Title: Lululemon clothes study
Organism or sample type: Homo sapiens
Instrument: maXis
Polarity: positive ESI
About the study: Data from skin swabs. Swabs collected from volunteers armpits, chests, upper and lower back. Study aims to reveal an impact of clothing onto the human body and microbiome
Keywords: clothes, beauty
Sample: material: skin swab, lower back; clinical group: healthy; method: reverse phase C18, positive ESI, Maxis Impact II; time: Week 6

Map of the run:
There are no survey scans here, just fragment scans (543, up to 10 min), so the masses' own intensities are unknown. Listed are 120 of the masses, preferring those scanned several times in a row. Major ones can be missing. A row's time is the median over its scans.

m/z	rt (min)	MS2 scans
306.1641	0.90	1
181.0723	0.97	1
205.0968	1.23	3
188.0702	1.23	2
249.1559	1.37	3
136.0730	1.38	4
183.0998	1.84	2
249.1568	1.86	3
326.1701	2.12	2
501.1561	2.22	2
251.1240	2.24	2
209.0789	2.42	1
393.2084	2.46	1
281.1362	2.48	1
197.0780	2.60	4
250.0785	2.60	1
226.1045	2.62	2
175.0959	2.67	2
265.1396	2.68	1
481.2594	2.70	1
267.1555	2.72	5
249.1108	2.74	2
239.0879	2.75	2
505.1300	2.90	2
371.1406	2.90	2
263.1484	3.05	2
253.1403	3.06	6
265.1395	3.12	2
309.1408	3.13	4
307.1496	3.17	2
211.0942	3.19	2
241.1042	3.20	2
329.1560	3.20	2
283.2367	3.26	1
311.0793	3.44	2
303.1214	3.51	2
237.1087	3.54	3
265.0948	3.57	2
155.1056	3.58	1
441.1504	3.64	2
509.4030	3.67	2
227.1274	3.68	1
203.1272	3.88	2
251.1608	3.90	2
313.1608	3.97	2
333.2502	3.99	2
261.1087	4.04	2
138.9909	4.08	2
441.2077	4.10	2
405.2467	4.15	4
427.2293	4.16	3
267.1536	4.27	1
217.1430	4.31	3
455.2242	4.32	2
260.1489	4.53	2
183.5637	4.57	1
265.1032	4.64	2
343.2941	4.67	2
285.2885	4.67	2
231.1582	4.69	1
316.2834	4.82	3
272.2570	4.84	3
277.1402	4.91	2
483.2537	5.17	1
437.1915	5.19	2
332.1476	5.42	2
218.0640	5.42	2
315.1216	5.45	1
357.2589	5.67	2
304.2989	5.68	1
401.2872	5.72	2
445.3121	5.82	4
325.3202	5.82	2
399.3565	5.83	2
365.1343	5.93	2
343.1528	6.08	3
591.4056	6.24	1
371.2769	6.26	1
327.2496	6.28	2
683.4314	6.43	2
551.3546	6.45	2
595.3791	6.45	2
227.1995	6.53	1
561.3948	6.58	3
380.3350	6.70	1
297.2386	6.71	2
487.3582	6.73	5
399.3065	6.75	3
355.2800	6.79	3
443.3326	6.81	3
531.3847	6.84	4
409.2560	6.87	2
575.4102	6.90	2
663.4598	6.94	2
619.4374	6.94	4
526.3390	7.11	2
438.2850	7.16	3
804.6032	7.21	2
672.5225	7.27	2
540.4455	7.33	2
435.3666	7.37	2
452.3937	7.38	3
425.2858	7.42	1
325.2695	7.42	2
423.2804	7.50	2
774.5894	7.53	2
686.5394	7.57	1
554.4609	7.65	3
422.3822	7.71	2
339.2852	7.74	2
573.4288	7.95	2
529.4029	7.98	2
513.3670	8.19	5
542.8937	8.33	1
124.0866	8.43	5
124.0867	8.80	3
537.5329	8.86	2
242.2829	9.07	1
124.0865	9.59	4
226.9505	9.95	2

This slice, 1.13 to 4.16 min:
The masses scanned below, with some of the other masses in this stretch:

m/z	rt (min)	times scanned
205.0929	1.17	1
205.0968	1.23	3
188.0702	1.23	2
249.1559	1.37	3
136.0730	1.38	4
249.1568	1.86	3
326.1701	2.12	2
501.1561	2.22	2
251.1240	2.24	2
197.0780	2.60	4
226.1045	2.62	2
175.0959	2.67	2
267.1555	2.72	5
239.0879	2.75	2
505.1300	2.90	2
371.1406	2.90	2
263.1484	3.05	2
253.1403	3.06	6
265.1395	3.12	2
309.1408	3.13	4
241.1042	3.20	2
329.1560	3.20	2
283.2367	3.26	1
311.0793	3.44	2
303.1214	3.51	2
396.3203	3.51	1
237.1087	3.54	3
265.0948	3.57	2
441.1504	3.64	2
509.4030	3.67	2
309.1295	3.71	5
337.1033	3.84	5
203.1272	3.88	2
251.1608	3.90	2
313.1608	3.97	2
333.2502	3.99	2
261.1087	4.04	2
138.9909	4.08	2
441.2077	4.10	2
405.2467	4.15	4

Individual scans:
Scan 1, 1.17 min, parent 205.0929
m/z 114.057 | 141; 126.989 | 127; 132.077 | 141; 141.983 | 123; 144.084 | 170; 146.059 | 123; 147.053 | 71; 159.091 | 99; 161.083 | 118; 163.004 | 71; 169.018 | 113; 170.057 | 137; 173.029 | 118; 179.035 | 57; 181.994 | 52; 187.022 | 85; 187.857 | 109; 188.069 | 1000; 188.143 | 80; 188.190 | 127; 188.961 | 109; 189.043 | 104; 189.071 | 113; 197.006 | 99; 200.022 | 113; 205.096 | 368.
Ion formula probably C6H13N4O4+. Possibly formed in the source.

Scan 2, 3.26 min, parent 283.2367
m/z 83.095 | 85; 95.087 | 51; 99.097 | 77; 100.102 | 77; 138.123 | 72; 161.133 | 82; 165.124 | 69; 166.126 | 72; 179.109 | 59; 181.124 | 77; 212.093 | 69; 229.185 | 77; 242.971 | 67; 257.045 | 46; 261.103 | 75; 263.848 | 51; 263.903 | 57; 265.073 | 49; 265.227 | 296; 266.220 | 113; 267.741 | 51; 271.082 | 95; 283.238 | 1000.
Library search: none. Formula: undetermined. Losses from the precursor: H2O to 265.227. Low-mass fragments fit 95.087 C7H11+.

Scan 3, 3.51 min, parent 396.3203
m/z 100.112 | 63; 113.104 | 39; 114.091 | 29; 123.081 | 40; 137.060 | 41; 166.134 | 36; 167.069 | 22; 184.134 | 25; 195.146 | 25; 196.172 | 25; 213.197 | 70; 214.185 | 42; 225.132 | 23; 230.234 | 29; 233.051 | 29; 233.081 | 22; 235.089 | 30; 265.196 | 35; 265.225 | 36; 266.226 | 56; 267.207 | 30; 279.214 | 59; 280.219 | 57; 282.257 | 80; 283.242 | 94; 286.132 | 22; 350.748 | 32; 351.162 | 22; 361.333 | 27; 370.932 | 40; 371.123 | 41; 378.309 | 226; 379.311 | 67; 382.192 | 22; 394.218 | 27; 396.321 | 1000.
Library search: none. Ranked ion formulas (unconfirmed): C22H42N3O3+, score 0.56. If right, neutral C22H41N3O3, [M+H]+. Assuming C22H42N3O3+: assigned ions: 378.309 C22H40N3O2+, 283.242 C21H31+, 282.257 C16H32N3O+, 267.207 C15H27N2O2+, 265.225 C16H29N2O+, 213.197 C12H25N2O+, 196.172 C12H22NO+, 184.134 C10H18NO2+, 167.069 C9H11O3+, 166.134 C9H16N3+, 137.060 C8H9O2+, 123.081 C8H11O+, 114.091 C6H12NO+, 100.112 C6H14N+. Losses from the precursor: H2O to 378.309.

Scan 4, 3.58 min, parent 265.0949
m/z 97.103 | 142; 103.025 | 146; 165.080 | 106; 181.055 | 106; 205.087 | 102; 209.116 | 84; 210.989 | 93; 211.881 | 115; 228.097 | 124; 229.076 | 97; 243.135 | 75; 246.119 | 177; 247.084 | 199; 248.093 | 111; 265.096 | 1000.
Ion formula probably C16H13N2O2+. This scan alone may not settle the call.

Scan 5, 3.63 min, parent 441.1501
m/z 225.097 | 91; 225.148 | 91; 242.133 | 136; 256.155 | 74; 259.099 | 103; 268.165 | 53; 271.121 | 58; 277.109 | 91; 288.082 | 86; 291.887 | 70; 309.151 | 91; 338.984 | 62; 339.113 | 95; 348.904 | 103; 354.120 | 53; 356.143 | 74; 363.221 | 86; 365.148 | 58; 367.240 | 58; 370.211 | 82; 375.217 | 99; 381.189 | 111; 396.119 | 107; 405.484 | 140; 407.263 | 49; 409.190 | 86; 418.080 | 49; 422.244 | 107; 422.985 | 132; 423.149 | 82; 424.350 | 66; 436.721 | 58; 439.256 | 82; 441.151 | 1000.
Composition C22H26NaO8+; not identified further. This ion alone may not settle the call.

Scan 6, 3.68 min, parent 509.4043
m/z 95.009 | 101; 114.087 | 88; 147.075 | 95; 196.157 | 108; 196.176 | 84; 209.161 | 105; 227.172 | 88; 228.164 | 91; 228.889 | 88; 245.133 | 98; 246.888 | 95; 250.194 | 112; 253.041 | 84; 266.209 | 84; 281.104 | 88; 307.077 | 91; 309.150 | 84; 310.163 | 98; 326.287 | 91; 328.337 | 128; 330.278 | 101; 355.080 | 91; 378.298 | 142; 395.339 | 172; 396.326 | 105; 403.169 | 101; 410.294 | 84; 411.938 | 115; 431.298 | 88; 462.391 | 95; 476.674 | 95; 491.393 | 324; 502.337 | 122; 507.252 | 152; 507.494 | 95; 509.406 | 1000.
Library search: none. Formula: undetermined. Losses from the precursor: H2O to 491.393. Low-mass fragments fit 147.075 C5H11N2O3+.

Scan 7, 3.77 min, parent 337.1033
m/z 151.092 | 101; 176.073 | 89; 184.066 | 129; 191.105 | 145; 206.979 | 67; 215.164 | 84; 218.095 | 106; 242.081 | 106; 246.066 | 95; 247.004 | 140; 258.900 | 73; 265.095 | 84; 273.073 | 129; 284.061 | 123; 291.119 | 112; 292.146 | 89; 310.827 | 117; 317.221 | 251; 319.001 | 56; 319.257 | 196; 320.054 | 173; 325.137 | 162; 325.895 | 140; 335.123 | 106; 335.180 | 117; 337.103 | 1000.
Composition C18H18NaO5+; not identified further. This ion alone may not settle the call. Much of the strong signal is not assigned to this ion.

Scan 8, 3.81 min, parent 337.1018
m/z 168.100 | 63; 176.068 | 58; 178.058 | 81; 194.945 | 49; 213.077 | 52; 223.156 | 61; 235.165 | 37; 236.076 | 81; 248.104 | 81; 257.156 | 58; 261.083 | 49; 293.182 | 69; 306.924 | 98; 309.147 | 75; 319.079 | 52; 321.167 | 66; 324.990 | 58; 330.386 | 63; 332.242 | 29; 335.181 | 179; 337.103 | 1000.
Ion formula probably C18H18NaO5+. This ion alone may not settle the call.

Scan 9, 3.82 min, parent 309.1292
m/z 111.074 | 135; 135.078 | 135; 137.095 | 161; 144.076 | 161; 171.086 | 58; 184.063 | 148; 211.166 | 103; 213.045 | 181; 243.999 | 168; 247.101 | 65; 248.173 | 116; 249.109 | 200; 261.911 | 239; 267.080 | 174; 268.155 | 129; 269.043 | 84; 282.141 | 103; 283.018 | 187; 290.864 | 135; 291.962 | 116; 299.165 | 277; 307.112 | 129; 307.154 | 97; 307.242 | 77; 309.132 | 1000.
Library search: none. Formula: undetermined. Losses from the precursor: C3H6 to 267.080, C2H4O2 to 249.109.

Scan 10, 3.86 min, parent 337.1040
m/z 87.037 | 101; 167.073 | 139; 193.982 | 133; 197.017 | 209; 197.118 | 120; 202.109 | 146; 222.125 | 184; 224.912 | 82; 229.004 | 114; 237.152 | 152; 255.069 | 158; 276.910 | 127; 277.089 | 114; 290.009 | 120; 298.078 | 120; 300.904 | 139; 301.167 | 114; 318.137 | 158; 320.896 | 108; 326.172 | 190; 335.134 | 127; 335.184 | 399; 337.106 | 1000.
Composition C18H18NaO5+; not identified further. This ion alone may not settle the call. Much of the strong signal is not assigned to this ion.

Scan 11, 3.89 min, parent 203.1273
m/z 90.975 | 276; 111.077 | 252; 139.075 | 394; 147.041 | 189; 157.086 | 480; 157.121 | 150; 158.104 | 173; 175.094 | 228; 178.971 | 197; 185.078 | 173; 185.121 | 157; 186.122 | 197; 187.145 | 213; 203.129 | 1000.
Composition C10H19O4+; not identified further.

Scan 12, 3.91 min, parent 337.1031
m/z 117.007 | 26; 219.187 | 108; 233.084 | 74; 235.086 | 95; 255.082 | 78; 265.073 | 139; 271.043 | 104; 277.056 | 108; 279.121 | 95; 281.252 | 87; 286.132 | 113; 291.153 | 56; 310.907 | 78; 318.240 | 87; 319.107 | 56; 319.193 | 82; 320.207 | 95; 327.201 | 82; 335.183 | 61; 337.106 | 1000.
Ion formula probably C18H18NaO5+. This ion alone may not settle the call.

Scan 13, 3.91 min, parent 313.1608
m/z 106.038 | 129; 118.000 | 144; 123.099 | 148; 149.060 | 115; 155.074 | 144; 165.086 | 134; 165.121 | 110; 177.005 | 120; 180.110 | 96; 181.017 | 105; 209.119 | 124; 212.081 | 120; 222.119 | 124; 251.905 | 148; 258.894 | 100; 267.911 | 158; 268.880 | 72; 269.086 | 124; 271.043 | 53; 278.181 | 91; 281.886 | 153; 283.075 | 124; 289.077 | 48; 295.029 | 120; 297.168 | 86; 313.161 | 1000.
Ion formula probably C14H26NaO6+. This ion alone may not settle the call. Much of the strong signal is not assigned to this ion.

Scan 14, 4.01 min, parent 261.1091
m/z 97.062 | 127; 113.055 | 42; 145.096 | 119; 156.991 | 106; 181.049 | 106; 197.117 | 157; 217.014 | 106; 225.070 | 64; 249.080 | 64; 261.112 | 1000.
Ion formula probably C13H18NaO4+. This ion alone may not settle the call.

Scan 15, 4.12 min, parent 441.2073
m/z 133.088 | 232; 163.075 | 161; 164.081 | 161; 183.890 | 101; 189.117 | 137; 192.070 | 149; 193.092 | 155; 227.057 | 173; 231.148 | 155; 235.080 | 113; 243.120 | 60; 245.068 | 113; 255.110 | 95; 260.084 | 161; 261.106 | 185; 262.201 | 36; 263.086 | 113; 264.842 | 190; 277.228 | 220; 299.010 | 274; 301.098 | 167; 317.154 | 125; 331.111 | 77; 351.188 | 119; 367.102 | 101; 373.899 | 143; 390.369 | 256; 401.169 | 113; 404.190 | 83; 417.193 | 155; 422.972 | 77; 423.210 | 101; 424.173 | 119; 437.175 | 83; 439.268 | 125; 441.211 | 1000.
Composition C20H34NaO9+; not identified further. This ion alone may not settle the call. Much of the strong signal is not assigned to this ion.

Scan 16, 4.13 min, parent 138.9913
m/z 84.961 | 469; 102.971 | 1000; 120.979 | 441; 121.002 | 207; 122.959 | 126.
Likely calcium adduct ion: CaCH7O5+.

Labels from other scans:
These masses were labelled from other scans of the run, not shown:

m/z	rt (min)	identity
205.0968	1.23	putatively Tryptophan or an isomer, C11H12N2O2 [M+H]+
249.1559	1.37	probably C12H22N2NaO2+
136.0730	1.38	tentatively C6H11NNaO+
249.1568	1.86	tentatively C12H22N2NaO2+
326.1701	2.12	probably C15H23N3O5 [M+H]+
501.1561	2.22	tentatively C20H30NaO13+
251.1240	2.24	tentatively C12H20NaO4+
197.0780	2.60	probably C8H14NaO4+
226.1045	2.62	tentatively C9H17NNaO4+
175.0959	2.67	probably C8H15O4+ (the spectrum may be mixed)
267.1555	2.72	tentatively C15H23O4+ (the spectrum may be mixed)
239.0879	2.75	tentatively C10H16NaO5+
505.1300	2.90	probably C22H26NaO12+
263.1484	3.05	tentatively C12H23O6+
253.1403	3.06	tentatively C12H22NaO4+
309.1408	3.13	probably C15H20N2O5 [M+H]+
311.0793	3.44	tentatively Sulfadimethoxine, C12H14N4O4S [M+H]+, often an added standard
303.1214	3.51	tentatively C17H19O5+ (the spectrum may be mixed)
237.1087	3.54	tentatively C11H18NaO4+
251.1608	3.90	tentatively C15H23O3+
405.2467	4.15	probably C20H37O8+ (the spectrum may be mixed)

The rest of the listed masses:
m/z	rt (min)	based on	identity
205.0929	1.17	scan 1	tentatively C6H13N4O4+
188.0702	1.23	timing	probably [M+H-NH3]+ of the molecule that gives 205.0968 (putatively Tryptophan or an isomer)
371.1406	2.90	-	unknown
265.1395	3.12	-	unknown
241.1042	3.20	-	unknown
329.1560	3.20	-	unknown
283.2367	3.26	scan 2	unknown
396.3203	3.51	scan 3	unknown
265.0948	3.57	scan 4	tentatively C16H13N2O2+
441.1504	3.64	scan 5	probably C22H26NaO8+
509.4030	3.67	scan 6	unknown
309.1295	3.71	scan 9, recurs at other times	unknown (perhaps background, or a peak's tail)
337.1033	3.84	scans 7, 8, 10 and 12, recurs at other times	probably C18H18NaO5+ (the spectrum may be mixed) (perhaps background, or a peak's tail)
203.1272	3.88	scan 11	probably C10H19O4+
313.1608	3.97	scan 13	tentatively C14H26NaO6+ (the spectrum may be mixed)
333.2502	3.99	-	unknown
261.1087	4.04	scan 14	tentatively C13H18NaO4+
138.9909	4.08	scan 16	probably a calcium adduct ion
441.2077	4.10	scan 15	probably C20H34NaO9+ (the spectrum may be mixed)

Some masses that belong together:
- At 1.23 min, 2 masses probably come from one molecule, putatively Tryptophan or an isomer (C11H12N2O2): 205.0968 [M+H]+ and 188.0702 [M+H-NH3]+.